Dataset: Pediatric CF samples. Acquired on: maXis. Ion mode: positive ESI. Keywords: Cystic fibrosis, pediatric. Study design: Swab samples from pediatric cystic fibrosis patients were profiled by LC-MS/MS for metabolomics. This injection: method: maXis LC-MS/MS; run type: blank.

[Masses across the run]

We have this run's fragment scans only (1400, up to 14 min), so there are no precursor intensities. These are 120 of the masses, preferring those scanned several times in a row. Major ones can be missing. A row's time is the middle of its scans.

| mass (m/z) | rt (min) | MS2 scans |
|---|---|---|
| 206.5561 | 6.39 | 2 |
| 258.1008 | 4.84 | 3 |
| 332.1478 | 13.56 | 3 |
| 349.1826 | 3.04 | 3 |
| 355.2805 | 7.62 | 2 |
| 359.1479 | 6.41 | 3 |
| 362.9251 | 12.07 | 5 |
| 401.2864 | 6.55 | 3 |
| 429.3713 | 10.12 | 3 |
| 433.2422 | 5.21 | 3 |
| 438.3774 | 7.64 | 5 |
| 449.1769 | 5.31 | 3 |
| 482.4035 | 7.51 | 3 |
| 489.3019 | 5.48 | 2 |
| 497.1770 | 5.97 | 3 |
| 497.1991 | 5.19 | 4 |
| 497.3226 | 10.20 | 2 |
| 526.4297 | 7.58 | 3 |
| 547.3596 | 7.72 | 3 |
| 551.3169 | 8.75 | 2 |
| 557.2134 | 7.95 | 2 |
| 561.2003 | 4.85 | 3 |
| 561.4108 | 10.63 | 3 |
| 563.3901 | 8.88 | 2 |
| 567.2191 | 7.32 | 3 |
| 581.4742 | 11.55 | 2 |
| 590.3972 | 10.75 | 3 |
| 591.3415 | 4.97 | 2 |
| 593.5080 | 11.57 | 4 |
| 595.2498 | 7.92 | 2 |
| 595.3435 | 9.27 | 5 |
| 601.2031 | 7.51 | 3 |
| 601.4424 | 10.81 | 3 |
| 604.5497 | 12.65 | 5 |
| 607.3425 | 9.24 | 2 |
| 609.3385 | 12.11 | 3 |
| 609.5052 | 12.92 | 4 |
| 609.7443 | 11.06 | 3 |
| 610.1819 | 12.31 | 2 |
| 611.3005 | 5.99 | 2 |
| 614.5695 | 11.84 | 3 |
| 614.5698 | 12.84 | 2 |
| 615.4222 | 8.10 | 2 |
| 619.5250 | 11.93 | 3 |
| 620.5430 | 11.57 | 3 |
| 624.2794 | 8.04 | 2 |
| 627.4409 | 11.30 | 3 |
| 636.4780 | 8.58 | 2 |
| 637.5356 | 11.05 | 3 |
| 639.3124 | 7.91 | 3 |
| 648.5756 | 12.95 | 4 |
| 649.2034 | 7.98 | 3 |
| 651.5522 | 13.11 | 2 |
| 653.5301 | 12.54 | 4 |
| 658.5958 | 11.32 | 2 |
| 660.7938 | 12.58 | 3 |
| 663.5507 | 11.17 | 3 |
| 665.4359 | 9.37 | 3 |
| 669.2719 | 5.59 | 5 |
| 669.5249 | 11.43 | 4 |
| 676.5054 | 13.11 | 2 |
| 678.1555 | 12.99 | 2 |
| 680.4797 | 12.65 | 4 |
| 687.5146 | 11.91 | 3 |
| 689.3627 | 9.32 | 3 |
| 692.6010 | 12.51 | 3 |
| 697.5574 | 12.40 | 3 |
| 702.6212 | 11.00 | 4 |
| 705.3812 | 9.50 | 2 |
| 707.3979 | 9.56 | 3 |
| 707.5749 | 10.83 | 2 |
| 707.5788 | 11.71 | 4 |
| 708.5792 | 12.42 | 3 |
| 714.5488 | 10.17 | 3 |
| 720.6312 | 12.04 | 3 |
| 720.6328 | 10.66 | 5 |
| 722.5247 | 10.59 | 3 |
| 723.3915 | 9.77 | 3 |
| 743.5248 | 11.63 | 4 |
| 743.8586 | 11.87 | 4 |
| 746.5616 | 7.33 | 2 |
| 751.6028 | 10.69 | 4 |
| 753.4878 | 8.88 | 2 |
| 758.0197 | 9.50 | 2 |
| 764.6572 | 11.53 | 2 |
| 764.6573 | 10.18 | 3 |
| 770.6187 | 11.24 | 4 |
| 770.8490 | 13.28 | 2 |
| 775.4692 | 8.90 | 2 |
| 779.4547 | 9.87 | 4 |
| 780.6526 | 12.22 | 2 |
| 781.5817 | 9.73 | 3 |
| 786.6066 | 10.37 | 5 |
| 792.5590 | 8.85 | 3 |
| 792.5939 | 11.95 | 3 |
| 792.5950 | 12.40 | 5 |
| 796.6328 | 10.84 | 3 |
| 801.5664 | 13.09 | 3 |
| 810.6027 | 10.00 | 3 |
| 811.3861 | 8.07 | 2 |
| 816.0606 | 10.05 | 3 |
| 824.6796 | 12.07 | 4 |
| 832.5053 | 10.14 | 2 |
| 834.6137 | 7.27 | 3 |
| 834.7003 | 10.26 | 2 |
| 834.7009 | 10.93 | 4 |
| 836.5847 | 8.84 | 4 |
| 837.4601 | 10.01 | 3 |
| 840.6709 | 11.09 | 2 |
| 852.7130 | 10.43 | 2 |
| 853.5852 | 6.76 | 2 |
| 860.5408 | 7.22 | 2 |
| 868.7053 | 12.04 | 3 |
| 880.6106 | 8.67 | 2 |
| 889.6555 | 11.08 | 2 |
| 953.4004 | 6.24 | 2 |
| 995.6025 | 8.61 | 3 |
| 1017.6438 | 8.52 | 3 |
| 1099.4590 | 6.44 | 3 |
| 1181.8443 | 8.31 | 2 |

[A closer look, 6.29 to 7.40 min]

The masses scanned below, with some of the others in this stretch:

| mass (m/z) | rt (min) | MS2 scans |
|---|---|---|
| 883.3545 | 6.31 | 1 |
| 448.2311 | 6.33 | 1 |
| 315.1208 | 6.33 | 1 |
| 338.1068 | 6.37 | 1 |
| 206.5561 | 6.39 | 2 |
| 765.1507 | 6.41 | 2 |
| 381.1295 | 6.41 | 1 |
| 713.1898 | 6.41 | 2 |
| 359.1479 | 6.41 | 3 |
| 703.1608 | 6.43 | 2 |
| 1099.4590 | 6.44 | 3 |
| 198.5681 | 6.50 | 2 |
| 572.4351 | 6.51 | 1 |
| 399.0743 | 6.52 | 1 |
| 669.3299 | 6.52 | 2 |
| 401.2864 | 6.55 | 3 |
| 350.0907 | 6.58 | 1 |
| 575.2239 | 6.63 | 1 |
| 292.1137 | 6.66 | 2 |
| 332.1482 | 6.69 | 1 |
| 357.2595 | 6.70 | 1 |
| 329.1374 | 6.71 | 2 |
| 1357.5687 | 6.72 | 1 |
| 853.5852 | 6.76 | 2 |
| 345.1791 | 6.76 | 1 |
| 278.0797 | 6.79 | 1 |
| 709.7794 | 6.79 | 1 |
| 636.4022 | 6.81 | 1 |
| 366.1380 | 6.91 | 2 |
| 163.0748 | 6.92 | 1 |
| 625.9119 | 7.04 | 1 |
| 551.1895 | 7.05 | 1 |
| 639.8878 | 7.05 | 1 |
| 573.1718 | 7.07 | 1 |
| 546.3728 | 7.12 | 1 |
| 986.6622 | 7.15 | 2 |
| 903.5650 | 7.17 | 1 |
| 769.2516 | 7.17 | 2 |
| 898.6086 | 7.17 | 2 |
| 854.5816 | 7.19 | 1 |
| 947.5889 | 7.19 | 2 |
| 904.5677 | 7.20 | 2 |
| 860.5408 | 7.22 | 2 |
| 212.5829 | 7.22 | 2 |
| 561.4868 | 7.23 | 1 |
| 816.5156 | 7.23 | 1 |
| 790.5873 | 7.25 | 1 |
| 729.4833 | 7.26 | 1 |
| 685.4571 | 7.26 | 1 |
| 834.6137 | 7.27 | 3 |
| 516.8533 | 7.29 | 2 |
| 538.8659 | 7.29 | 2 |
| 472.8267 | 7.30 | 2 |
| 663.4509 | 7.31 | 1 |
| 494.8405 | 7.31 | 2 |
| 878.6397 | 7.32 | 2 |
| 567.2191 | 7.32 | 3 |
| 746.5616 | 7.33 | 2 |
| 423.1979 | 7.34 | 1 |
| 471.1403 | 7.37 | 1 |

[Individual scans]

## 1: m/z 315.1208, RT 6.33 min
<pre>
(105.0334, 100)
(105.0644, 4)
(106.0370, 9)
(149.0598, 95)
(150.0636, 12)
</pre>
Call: [M+H]+ of C18H18O5; a weak lead is Diethylene glycol dibenzoate, O=C(OCCOCCOC(=O)c1ccccc1)c1ccccc1 or something close to it. A better scan would help confirm this.
Peak assignments: 149.0598: C9H9O2+ (C9H10O3 lost) | 105.0334: C7H5O+
Possible structures for C18H18O5 [M+H]+ (probability): Diethylene glycol dibenzoate, O=C(OCCOCCOC(=O)c1ccccc1)c1ccccc1: 0.42 | 2-[2-(2-benzoyloxyethoxy)ethyl]benzoic acid, O=C(OCCOCCc1ccccc1C(=O)O)c1ccccc1: 0.05 | something else: 0.53

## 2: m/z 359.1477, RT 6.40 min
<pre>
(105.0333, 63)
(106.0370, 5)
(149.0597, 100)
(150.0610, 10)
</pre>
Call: [M+H]+ of C20H22O6, probably Triethylene glycol dibenzoate, O=C(OCCOCCOCCOC(=O)c1ccccc1)c1ccccc1.
Peak assignments: 149.0597: C9H9O2+ (piece *CCOC(=O)c1ccccc1) | 105.0333: C7H5O+ benzoyl
Possible structures for C20H22O6 [M+H]+ (probability): Triethylene glycol dibenzoate, O=C(OCCOCCOCCOC(=O)c1ccccc1)c1ccccc1: 0.89 | something else: 0.11

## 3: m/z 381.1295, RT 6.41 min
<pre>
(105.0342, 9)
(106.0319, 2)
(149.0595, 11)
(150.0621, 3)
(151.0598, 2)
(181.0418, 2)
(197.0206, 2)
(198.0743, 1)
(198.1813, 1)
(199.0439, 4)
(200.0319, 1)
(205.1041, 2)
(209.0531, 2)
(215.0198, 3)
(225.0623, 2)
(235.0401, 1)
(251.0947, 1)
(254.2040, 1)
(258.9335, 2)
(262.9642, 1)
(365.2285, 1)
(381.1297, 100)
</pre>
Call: Comes out with scan 2, and the two masses fit one molecule, C20H22O6, as [M+H]+ there and [M+Na]+ here. So this ion is probably C20H22NaO6+.

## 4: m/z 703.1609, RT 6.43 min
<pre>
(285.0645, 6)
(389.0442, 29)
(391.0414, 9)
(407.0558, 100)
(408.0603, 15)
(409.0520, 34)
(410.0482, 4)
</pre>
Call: Level 4: C28H32FN2O18+.
Peak assignments: 389.0442: C13H13N2O12+

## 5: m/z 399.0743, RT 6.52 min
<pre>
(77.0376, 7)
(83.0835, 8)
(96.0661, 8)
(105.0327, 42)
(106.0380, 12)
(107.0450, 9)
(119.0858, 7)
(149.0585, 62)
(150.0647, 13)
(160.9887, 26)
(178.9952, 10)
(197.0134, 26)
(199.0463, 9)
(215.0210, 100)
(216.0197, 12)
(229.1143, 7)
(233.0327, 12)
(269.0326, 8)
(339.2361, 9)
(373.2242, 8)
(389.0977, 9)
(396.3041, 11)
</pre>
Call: Fragments with one fitting formula: 119.0858 C9H11+, 77.0376 C6H5+. Formula: undetermined. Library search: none.

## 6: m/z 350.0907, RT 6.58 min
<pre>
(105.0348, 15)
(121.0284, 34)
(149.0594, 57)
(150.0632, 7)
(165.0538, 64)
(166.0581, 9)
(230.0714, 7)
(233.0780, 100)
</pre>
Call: Formula: undetermined. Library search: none.

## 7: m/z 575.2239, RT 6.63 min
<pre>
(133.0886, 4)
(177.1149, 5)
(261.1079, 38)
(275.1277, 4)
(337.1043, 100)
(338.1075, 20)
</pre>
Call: Best ion formula, uncertain: C31H36NaO9+.
Peak assignments: 275.1277: C16H19O4+ | 261.1079: C13H18NaO4+

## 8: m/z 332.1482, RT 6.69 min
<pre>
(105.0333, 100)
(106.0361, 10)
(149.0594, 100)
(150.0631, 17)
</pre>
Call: Likely Diethylene glycol dibenzoate, O=C(OCCOCCOC(=O)c1ccccc1)c1ccccc1 or a close isomer (C18H18O5, [M+NH4]+). Likely class: Benzene and substituted derivatives.
Peak assignments: 149.0594: C9H9O2+ (C9H13NO3 lost) | 105.0333: C7H5O+
Possible structures for C18H18O5 [M+NH4]+ (probability): Diethylene glycol dibenzoate, O=C(OCCOCCOC(=O)c1ccccc1)c1ccccc1: 0.47 | something else: 0.53

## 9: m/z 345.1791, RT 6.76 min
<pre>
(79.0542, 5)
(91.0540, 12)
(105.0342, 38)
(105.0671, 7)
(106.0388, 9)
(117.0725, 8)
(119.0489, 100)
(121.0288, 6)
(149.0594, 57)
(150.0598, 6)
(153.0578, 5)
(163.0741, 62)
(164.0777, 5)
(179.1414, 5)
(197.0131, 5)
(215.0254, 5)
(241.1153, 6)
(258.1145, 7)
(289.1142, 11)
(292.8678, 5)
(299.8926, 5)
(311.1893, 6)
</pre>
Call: Best ion formula, uncertain: C15H31NaO5P+. Likely class: Organic phosphonic acids and derivatives. This ion alone may not settle the call.
Peak assignments: 163.0741: C10H11O2+ | 149.0594: C9H9O2+ | 121.0288: C7H5O2+ | 119.0489: C8H7O+ | 91.0540: C7H7+ | 79.0542: C6H7+

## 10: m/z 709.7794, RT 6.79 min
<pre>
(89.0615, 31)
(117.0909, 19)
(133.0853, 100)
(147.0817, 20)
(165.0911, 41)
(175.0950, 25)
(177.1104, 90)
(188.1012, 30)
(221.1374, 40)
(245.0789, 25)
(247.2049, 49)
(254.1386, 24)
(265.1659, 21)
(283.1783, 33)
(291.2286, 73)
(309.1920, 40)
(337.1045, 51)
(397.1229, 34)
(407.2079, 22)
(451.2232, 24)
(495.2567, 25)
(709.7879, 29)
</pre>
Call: Fragments with one fitting formula: 165.0911 C10H13O2+, 117.0909 C6H13O2+. Formula: undetermined. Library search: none.

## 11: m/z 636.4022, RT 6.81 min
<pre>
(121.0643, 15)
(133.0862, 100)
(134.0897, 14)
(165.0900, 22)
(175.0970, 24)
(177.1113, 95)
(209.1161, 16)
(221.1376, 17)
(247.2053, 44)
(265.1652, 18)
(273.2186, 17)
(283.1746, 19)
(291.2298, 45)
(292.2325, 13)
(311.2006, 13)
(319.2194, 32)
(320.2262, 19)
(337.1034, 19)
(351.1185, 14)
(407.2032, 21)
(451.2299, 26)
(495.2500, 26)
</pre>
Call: Fragments with one fitting formula: 133.0862 C6H13O3+. Commonly read as 133.0862 (polyethylene glycol unit), though other structures fit. Formula: undetermined. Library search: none.

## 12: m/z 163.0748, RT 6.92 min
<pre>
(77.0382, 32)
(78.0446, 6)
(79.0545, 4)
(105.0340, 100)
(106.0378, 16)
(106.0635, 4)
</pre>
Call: Composition C10H11O2+; not identified further. A better scan would help confirm this.
Peak assignments: 105.0340: C7H5O+ (C3H6O lost) | 79.0545: C6H7+ (C4H4O2 lost) | 77.0382: C6H5+ (C4H6O2 lost)

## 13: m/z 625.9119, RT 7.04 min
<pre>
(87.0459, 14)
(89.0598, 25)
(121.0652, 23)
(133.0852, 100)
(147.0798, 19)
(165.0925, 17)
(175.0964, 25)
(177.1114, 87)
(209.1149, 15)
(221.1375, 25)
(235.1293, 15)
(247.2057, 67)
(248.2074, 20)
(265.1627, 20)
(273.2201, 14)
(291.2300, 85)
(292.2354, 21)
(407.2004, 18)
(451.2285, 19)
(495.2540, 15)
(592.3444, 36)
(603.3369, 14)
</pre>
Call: Fragments with one fitting formula: 121.0652 C8H9O+, 89.0598 C4H9O2+. Commonly read as 89.0598 (polyethylene glycol unit), though other structures fit. Formula: undetermined. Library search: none.

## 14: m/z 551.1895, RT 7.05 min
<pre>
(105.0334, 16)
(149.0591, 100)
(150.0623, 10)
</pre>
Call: Ion C30H31O10+, likely [M+H]+ of C30H30O10; structure open. Likely class: Benzene and substituted derivatives.
Peak assignments: 149.0591: C9H9O2+ | 105.0334: C7H5O+
Possible structures for C30H30O10 [M+H]+ (probability): O=C(OCCOCCOC(=O)c1ccccc1C(=O)OCCOCCOC(=O)c1ccccc1)c1ccccc1 (in silico): 0.22 | something else: 0.78

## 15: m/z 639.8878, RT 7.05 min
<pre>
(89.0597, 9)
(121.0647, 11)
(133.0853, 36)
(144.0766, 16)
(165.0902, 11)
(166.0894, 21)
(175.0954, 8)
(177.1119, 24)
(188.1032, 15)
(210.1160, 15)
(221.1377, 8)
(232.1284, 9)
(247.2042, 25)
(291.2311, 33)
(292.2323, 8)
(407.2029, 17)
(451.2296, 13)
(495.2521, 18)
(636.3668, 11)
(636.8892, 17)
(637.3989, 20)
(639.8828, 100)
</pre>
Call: Fragments with one fitting formula: 121.0647 C8H9O+, 89.0597 C4H9O2+. Commonly read as 89.0597 (polyethylene glycol unit), though other structures fit. Formula: undetermined. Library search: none.

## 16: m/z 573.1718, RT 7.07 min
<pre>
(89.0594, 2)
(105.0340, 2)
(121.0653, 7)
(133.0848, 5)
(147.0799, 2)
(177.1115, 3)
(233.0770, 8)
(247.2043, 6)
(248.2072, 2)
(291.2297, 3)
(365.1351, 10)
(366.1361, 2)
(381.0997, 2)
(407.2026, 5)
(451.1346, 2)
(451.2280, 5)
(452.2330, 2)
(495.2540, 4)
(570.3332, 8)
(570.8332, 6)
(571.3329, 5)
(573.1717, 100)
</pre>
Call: Elutes with scan 14, and together they fit one molecule, C30H30O10, as [M+H]+ there and [M+Na]+ here. So this ion is probably C30H30NaO10+.

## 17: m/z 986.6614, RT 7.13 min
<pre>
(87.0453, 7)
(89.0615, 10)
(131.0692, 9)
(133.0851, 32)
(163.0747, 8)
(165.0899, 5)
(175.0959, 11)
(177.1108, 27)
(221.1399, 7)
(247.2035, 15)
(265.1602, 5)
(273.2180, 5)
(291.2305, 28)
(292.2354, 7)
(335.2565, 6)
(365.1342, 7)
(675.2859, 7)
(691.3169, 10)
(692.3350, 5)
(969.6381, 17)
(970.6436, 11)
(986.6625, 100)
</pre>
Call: Best ion formula, uncertain: C49H96NO18+.
Peak assignments: 986.6625: precursor | 692.3350: C28H54NO18+ | 335.2565: C21H35O3+ | 291.2305: C19H31O2+ | 221.1399: C13H19NO2+• | 177.1108: C8H17O4+ | 175.0959: C8H15O4+ | 165.0899: C10H13O2+ | 163.0747: C10H11O2+ | 133.0851: C6H13O3+ | 131.0692: C6H11O3+

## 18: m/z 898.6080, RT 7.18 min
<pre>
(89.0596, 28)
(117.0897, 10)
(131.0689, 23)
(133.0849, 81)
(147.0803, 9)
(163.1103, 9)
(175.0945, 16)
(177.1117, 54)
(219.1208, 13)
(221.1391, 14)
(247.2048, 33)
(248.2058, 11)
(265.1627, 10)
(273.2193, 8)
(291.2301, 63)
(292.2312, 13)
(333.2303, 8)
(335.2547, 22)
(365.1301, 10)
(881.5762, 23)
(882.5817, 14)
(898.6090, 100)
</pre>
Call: Fragments with one fitting formula: 89.0596 C4H9O2+. Commonly read as 89.0596 (polyethylene glycol unit), though other structures fit. Formula: undetermined. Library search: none.

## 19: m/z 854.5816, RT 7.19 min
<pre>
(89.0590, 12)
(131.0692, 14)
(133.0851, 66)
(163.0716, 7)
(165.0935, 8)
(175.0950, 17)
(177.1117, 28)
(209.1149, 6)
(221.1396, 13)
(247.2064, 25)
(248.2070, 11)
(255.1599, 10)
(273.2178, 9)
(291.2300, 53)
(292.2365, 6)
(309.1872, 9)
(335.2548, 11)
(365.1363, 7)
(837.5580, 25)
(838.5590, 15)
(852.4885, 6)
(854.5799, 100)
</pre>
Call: [M+NH4]+ of C43H80O15; a weak lead is CCCCCCCCCc1ccc(OCCOCCOCCOCCOCCOCCOCCOCCOCCOCCOCCOCCOCCOCCO)cc1 or something close to it.
Peak assignments: 854.5799: precursor | 837.5580: C43H81O15+ (NH3 lost) | 365.1363: C22H21O5+ | 291.2300: C19H31O2+ | 255.1599: C17H21NO+• | 221.1396: C13H19NO2+• | 177.1117: C8H17O4+ | 175.0950: C8H15O4+ | 133.0851: C6H13O3+ | 131.0692: C6H11O3+ | 89.0590: C4H9O2+
Possible structures for C43H80O15 [M+NH4]+ (probability): CCCCCCCCCc1ccc(OCCOCCOCCOCCOCCOCCOCCOCCOCCOCCOCCOCCOCCOCCO)cc1: 0.41 | CCCCCCC(C)(C)c1ccc(OCCOCCOCCOCCOCCOCCOCCOCCOCCOCCOCCOCCOCCOCCO)cc1: 0.19 | something else: 0.40

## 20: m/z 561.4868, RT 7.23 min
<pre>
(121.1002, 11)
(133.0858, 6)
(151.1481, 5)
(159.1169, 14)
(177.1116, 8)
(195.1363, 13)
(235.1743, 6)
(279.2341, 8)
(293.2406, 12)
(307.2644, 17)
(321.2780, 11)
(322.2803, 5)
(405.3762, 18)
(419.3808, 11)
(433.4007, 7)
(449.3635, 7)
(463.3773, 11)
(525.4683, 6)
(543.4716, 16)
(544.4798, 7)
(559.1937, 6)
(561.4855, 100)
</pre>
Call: Best ion formula, uncertain: C36H65O4+.

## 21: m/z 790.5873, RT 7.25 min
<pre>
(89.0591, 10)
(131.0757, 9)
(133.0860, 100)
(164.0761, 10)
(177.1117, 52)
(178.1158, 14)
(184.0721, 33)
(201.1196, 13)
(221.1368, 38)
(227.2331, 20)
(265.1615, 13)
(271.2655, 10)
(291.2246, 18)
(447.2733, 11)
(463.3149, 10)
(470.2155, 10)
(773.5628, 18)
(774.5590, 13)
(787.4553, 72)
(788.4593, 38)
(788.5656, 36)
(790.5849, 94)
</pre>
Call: Losses from the precursor: NH3 to 773.5628. Fragments with one fitting formula: 133.0860 C6H13O3+, 89.0591 C4H9O2+. Commonly read as 133.0860 (polyethylene glycol unit), though other structures fit. Formula: undetermined. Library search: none.

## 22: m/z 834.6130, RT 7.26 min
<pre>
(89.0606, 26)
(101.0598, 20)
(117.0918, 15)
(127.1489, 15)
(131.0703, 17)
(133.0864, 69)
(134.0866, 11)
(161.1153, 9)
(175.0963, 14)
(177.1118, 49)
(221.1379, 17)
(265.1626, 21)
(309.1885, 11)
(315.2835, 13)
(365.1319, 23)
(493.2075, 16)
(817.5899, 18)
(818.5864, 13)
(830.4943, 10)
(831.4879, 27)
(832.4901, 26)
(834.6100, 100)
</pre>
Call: Best ion formula, uncertain: C41H88NO15+.
Peak assignments: 834.6100: precursor | 817.5899: C41H85O15+ (NH3 lost) | 309.1885: C14H29O7+ | 265.1626: C12H25O6+ | 221.1379: C10H21O5+ | 177.1118: C8H17O4+ | 175.0963: C8H15O4+ | 133.0864: C6H13O3+ | 131.0703: C6H11O3+ | 101.0598: C5H9O2+
Possible structures for C41H84O15 [M+NH4]+ (probability): CCCCCCCCCCCCCOCCOCCOCCOCCOCCOCCOCCOCCOCCOCCOCCOCCOCCOCCO: 0.20 | something else: 0.80

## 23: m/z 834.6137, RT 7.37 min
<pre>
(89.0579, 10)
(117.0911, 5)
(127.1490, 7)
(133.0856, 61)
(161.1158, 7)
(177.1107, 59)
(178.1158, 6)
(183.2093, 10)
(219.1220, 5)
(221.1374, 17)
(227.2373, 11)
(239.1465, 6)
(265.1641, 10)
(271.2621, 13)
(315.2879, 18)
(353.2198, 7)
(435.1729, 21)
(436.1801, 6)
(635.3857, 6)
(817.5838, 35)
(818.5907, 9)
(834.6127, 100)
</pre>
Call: Best ion formula, uncertain: C41H88NO15+.
Peak assignments: 834.6127: precursor | 817.5838: C41H85O15+ (NH3 lost) | 635.3857: C28H59O15+ (C13H29N lost) | 353.2198: C19H31NO5+• | 315.2879: C19H39O3+ | 271.2621: C17H35O2+ | 265.1641: C12H25O6+ | 227.2373: C15H31O+ | 221.1374: C10H21O5+ | 219.1220: C10H19O5+ | 183.2093: C13H27+ | 177.1107: C8H17O4+ | 161.1158: C8H17O3+ | 133.0856: C6H13O3+ | 117.0911: C6H13O2+
Possible structures for C41H84O15 [M+NH4]+ (probability): CCCCCCCCCCCCCOCCOCCOCCOCCOCCOCCOCCOCCOCCOCCOCCOCCOCCOCCO: 0.33 | CC(C)CCCCCCCCCCOCCOCCOCCOCCOCCOCCOCCOCCOCCOCCOCCOCCOCCOCCO: 0.08 | something else: 0.59

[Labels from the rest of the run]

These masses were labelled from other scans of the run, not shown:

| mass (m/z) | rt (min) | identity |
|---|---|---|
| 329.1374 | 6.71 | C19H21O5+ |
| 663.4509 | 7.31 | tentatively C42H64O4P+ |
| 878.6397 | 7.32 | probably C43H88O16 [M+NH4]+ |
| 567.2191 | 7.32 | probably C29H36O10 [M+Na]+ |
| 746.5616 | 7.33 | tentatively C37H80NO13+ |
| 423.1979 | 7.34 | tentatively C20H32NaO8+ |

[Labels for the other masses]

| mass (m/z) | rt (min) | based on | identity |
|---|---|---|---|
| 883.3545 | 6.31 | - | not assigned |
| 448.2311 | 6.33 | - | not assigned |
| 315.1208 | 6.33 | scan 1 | tentatively Diethylene glycol dibenzoate or an isomer, C18H18O5 [M+H]+, usually a lab contaminant |
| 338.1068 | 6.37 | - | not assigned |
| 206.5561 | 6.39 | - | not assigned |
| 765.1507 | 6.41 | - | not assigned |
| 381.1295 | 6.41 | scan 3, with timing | probably [M+Na]+ of the molecule that gives 359.1479 (likely Triethylene glycol dibenzoate), usually a lab contaminant |
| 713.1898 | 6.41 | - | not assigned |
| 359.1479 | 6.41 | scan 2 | likely Triethylene glycol dibenzoate, C20H22O6 [M+H]+, usually a lab contaminant |
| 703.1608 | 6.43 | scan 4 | C28H32FN2O18+ |
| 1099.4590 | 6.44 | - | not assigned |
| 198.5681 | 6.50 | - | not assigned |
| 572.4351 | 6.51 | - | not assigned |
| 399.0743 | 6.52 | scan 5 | not assigned |
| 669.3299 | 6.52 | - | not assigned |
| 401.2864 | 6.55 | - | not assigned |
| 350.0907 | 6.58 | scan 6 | not assigned |
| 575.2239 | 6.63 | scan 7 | tentatively C31H36NaO9+ |
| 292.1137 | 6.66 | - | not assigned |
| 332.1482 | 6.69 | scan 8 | likely Diethylene glycol dibenzoate or an isomer, C18H18O5 [M+NH4]+, usually a lab contaminant |
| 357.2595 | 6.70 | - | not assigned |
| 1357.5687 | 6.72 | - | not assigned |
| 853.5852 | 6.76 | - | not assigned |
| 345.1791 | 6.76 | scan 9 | tentatively C15H31NaO5P+ |
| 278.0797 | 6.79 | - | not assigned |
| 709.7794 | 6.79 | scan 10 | not assigned |
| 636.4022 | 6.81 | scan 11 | not assigned |
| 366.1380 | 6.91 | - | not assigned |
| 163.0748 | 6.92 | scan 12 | probably C10H11O2+ |
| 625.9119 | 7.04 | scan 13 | not assigned |
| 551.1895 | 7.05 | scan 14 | probably C30H30O10 [M+H]+ |
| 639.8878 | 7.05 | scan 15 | not assigned |
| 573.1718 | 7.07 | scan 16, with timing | probably [M+Na]+ of the molecule that gives 551.1895 (C30H30O10) |
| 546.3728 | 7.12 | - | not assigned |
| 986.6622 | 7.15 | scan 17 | tentatively C49H96NO18+ |
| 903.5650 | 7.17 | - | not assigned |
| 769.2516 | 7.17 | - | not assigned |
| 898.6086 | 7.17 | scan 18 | not assigned |
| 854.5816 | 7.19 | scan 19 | tentatively CCCCCCCCCc1ccc(OCCOCCOCCOCCOCCOCCOCCOCCOCCOCCOCCOCCOCCOCCO)cc1 or an isomer, C43H80O15 [M+NH4]+, usually a lab contaminant |
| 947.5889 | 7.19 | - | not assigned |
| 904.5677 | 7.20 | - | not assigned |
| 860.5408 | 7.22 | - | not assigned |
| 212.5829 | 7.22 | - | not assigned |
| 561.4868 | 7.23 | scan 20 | tentatively C36H65O4+ |
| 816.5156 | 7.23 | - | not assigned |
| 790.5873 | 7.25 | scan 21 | not assigned |
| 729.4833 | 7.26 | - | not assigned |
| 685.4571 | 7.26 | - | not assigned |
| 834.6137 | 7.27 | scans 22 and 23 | tentatively C41H88NO15+ |
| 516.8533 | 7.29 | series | likely an ethoxylated polymer, in a series with steps of C2H4O |
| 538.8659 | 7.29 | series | likely an ethoxylated polymer, in a series with steps of C2H4O |
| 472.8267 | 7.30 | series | likely an ethoxylated polymer, in a series with steps of C2H4O |
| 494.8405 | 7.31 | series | likely an ethoxylated polymer, in a series with steps of C2H4O |
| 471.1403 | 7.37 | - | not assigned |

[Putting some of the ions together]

- At 6.41 min, 2 masses probably come from one molecule, likely Triethylene glycol dibenzoate (C20H22O6), usually a lab contaminant: 359.1479 [M+H]+ and 381.1295 [M+Na]+.
- At 7.05 min, 2 masses probably come from one molecule, C30H30O10: 551.1895 [M+H]+ and 573.1718 [M+Na]+.